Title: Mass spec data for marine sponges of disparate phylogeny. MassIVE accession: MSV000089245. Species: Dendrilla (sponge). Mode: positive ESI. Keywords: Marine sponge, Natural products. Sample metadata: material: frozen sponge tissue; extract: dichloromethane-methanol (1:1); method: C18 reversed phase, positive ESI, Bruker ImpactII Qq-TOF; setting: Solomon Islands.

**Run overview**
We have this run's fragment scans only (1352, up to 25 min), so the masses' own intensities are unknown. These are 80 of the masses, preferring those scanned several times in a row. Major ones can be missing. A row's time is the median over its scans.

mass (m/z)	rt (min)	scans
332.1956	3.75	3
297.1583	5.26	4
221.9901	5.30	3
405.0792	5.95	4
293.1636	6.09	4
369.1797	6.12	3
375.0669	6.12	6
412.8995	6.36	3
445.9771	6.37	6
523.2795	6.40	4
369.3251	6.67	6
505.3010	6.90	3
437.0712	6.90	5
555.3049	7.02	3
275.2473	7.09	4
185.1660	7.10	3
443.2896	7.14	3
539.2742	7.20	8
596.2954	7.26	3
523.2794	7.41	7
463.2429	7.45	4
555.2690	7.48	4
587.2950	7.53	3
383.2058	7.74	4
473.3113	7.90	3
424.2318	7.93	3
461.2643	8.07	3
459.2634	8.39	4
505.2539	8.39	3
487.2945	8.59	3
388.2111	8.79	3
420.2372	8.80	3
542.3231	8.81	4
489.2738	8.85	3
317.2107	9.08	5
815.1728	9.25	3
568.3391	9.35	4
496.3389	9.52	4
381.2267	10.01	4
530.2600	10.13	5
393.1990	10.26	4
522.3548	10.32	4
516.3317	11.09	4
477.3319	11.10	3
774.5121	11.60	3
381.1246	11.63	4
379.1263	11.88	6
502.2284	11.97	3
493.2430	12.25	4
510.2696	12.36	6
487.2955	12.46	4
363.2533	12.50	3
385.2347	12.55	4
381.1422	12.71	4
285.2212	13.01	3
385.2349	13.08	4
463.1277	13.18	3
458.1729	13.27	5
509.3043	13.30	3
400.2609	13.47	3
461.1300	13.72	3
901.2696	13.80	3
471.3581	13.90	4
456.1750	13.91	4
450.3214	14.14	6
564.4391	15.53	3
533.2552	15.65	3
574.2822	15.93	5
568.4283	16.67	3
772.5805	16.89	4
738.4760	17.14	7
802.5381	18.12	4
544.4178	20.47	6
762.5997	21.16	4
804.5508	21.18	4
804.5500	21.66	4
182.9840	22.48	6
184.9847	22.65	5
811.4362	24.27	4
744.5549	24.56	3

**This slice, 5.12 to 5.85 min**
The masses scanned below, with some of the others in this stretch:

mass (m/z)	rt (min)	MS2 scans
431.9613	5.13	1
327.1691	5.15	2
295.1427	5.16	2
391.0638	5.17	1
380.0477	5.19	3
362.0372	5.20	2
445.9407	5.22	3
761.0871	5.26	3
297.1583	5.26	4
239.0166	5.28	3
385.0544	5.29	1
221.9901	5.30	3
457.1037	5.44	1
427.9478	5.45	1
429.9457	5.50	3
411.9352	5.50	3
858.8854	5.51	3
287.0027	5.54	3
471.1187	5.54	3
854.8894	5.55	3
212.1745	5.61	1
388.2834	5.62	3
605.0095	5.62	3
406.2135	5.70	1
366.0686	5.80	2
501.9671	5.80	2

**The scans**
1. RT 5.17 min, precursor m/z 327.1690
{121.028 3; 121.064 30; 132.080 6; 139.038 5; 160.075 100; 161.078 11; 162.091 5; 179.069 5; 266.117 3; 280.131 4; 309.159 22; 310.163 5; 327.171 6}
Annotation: Ion formula probably C19H23N2O3+.
Peaks:
- 121.064: C8H9O+
- 132.080: C9H10N+
- 139.038: C7H7O3+
- 160.075: C10H10NO+
- 162.091: C10H12NO+
- 179.069: C10H11O3+
- 280.131: C18H18NO2+ (loss of CH5NO)
- 309.159: C19H21N2O2+ (loss of H2O)
- 327.171: precursor

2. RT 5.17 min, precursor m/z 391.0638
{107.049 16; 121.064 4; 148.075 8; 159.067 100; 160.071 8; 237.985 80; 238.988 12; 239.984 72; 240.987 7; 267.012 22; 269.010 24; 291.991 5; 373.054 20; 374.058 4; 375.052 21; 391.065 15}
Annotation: Ion formula probably C18H20BrN2O3+.
Peaks:
- 107.049: C7H7O+
- 121.064: C8H9O+
- 148.075: C9H10NO+
- 237.985: C10H9BrNO+
- 267.012: C11H12BrN2O+
- 373.054: C18H18BrN2O2+ (loss of H2O)
- 391.065: precursor

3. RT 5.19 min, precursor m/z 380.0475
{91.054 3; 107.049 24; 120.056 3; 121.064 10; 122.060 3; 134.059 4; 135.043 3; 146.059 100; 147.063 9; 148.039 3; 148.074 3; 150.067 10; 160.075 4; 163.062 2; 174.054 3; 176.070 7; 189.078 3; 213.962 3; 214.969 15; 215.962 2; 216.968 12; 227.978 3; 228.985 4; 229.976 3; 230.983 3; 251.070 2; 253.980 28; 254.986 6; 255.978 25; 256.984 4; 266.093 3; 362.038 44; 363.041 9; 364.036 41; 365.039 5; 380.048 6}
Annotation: Reads as calcium adduct ion (CaC18H16N2O3S+).

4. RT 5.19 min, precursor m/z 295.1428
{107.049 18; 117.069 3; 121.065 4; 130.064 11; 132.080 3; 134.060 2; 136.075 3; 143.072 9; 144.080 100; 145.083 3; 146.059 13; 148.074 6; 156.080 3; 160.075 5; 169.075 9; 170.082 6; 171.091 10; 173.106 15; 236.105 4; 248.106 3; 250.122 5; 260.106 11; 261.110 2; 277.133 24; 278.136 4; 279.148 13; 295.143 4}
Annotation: C18H19N2O2+; most likely C18H18N2O2 as [M+H]+. No structure assigned.
Peaks:
- 107.049: C7H7O+
- 121.065: C8H9O+
- 130.064: C9H8N+
- 144.080: C10H10N+
- 146.059: C9H8NO+
- 148.074: C9H10NO+
- 160.075: C10H10NO+
- 169.075: C11H9N2+
- 171.091: C11H11N2+
- 173.106: C11H13N2+
- 250.122: C17H16NO+ (loss of CH3NO)
- 260.106: C18H14NO+ (loss of H2O + NH3)
- 277.133: C18H17N2O+ (loss of H2O)
- 295.143: precursor

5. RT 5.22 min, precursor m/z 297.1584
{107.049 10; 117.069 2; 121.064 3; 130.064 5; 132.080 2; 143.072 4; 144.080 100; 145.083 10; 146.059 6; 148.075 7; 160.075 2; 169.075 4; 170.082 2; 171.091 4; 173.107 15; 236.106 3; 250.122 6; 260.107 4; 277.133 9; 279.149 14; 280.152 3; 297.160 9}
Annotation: C18H21N2O2+; most likely C18H20N2O2 as [M+H]+. No structure assigned. Class: Indoles and derivatives.
Chance of each structure for C18H20N2O2 [M+H]+:
- Oc1ccc(C(O)CNCCc2c[nH]c3ccccc23)cc1 (in silico): 0.16
- none of these: 0.84
Peaks:
- 107.049: C7H7O+
- 130.064: C9H8N+
- 144.080: C10H10N+
- 146.059: C9H8NO+
- 148.075: C9H10NO+
- 173.107: C11H13N2+
- 250.122: C17H16NO+ (loss of CH5NO)
- 279.149: C18H19N2O+ (loss of H2O)
- 297.160: precursor

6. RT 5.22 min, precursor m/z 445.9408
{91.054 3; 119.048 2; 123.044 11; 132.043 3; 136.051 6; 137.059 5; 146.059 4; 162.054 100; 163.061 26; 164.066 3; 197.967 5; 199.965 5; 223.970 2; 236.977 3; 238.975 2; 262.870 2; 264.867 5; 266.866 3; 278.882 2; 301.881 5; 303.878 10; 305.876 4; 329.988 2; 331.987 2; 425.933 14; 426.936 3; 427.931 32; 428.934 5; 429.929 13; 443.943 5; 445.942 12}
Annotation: Precursor loses H2O to 427.931, HF to 425.933. No formula scored well. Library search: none.

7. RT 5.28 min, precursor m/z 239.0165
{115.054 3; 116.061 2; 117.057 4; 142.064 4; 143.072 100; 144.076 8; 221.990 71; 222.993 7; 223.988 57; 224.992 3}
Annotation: C10H12BrN2+; most likely C10H11BrN2 as [M+H]+. No structure assigned. Class: Indoles and derivatives.
Peaks:
- 221.990: C10H9BrN+ (loss of NH3)

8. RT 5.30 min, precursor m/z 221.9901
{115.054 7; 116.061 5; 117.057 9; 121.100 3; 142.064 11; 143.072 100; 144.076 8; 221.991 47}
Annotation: Elutes with scan 7, and the two masses fit one molecule, C10H11BrN2, as [M+H]+ there and [M+H-NH3]+ here. So this ion is probably C10H9BrN+.
Peaks:
- 115.054: C9H7+
- 142.064: C10H8N+ (loss of HBr)
- 221.991: precursor

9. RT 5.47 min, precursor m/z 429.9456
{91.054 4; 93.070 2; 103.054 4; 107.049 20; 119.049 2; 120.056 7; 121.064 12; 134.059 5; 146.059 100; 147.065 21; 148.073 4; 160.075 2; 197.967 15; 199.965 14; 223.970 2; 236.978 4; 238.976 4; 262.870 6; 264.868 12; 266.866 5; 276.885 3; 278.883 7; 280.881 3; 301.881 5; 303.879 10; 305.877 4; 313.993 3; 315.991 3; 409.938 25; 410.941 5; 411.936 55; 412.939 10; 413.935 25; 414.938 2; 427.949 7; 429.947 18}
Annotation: Precursor loses H2O to 411.936, HF to 409.938. No formula scored well. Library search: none.

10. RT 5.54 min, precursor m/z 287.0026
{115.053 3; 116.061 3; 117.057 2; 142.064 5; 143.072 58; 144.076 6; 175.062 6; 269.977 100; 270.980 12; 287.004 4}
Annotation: Precursor loses NH3 to 269.977. Candidate ion formulas, none certain: C10H12BrN2O3+ 0.09. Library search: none.

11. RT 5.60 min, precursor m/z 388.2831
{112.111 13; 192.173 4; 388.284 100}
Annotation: Ion formula C24H38NO3+; adduct and structure open. This scan alone may not settle the call.
Peaks:
- 112.111: C7H14N+
- 192.173: C13H22N+
- 388.284: precursor

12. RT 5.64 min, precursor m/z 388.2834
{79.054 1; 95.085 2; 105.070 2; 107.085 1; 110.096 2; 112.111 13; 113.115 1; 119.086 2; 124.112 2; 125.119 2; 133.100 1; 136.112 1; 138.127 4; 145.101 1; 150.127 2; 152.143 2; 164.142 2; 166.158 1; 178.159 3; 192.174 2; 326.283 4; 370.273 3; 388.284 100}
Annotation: Ion formula C24H38NO3+; adduct and structure open.
Peaks:
- 79.054: C6H7+
- 95.085: C7H11+
- 105.070: C8H9+
- 107.085: C8H11+
- 110.096: C7H12N+
- 112.111: C7H14N+
- 119.086: C9H11+
- 124.112: C8H14N+
- 133.100: C10H13+
- 136.112: C9H14N+
- 138.127: C9H16N+
- 145.101: C11H13+
- 150.127: C10H16N+
- 152.143: C10H18N+
- 164.142: C11H18N+
- 166.158: C11H20N+
- 178.159: C12H20N+
- 192.174: C13H22N+
- 326.283: C23H36N+ (loss of CH2O3)
- 370.273: C24H36NO2+ (loss of H2O)
- 388.284: precursor

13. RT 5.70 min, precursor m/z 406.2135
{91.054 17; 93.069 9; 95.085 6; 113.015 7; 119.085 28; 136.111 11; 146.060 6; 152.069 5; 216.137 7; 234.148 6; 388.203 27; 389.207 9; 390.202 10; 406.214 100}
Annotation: C23H33ClNO3+; most likely C23H32ClNO3 as [M+H]+. No structure assigned.
Chance of each structure for C23H32ClNO3 [M+H]+:
- halichlorine, CC1C=CC(O)C=C(Cl)CCOC(=O)C2=CCC3CCCC4(CCCC14)N3C2: 0.18
- none of these: 0.82
Peaks:
- 91.054: C7H7+
- 93.069: C7H9+
- 95.085: C7H11+
- 113.015: C6H6Cl+
- 119.085: C9H11+
- 136.111: C9H14N+
- 146.060: C9H8NO+
- 152.069: C8H10NO2+
- 216.137: C14H18NO+
- 234.148: C14H20NO2+
- 388.203: C23H31ClNO2+ (loss of H2O)
- 406.214: precursor

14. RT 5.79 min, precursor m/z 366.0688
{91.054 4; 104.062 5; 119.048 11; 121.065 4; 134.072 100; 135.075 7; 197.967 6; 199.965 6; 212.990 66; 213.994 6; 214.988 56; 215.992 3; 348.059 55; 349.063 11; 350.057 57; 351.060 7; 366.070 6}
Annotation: Ion formula probably C20H13N3NaOS+. Another ion of the same compound would help confirm this.

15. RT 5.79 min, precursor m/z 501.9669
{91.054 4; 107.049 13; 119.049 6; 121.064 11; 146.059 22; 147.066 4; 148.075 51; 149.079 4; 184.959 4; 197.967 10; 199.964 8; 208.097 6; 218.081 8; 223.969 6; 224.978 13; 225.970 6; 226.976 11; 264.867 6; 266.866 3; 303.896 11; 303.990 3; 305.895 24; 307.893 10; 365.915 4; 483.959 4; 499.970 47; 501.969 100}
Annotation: Ion formula probably C16H18Br2N5O4+. This scan alone may not settle the call.
Peaks:
- 91.054: C7H7+
- 107.049: C7H7O+
- 119.049: C8H7O+
- 121.064: C8H9O+
- 146.059: C9H8NO+
- 148.075: C9H10NO+
- 184.959: C7H6BrO+
- 197.967: C6H5BrN3+
- 208.097: C11H14NO3+
- 218.081: C12H12NO3+
- 223.969: C9H7BrNO+
- 225.970: C5H9BrNO4+
- 303.896: C9H8Br2NO+
- 303.990: C9H11BrN3O4+
- 307.893: C8H8Br2NO2+
- 365.915: C14H10Br2NO+
- 483.959: C16H16Br2N5O3+ (loss of H2O)
- 501.969: precursor

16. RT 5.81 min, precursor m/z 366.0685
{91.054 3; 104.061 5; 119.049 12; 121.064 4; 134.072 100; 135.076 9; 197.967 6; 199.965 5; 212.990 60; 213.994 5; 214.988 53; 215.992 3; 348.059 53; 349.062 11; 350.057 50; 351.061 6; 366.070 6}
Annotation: Ion formula probably C20H13N3NaOS+. Another ion of the same compound would help confirm this.

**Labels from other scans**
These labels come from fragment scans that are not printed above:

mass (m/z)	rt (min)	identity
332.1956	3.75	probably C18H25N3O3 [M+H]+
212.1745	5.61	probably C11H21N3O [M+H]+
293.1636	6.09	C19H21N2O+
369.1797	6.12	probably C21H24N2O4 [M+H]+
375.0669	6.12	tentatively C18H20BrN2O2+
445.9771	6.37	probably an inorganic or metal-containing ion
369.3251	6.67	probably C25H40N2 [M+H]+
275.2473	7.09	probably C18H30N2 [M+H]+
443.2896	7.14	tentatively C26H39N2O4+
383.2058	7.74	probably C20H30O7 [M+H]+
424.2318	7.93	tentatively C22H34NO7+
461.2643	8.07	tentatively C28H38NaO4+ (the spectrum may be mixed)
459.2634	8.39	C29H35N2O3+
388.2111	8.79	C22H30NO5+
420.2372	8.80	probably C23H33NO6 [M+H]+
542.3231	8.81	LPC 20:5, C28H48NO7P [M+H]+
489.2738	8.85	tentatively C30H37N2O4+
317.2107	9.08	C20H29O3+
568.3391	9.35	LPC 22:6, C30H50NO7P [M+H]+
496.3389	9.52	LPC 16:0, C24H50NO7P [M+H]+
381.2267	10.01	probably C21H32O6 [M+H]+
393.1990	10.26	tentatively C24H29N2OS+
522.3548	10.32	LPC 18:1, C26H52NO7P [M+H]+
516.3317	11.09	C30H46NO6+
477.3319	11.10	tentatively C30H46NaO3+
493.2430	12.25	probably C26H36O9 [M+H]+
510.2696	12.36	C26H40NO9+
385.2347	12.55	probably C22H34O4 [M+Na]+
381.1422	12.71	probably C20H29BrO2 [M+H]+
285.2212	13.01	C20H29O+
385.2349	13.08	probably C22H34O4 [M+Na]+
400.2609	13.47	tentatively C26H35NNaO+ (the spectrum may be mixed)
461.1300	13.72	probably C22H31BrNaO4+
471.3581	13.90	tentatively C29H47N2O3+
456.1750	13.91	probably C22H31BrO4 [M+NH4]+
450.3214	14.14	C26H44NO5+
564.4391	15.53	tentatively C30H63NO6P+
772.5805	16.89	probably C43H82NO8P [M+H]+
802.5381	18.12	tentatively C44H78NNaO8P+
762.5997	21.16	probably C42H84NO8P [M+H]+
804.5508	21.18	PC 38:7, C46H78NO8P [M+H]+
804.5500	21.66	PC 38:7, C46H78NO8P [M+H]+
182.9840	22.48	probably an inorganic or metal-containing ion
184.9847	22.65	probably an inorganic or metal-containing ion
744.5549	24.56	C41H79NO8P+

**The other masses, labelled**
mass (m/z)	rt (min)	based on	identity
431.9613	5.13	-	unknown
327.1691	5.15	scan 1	tentatively C19H23N2O3+
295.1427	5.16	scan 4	probably C18H18N2O2 [M+H]+
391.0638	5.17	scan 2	tentatively C18H20BrN2O3+
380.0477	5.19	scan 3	probably a calcium adduct ion
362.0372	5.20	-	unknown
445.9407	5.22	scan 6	unknown
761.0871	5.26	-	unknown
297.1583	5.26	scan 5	probably C18H20N2O2 [M+H]+
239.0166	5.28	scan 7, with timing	probably [M+NH4]+ of the molecule that gives 221.9901 (C10H8BrN)
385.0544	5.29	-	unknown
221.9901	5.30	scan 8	probably C10H8BrN [M+H]+
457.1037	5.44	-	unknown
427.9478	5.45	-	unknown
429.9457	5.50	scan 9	unknown
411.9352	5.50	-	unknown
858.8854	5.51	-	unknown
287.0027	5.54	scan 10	unknown
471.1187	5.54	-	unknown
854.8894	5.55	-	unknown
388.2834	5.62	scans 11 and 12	probably C24H38NO3+
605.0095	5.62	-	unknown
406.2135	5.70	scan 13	probably C23H32ClNO3 [M+H]+
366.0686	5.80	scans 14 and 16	tentatively C20H13N3NaOS+
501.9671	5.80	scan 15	tentatively C16H18Br2N5O4+
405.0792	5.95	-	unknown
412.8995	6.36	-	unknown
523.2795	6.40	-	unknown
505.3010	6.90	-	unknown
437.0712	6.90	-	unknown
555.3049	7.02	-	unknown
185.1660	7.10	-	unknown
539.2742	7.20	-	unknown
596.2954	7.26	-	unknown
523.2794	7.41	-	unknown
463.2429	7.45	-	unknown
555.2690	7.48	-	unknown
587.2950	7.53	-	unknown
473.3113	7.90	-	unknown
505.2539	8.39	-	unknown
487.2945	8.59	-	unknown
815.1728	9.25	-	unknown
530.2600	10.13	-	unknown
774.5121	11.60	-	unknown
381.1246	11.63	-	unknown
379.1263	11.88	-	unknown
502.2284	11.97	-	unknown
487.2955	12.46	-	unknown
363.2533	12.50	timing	probably [M+H]+ of the molecule that gives 385.2347 (C22H34O4)
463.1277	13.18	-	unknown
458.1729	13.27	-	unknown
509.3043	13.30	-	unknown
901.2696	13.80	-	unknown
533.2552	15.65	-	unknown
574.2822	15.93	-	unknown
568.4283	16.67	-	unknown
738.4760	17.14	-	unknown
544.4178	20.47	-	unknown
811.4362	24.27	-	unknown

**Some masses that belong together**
- At 5.30 min, 2 masses probably come from one molecule, C10H8BrN: 221.9901 [M+H]+ and 239.0166 [M+NH4]+.
- At 12.55 min, 2 masses probably come from one molecule, C22H34O4: 385.2347 [M+Na]+ and 363.2533 [M+H]+.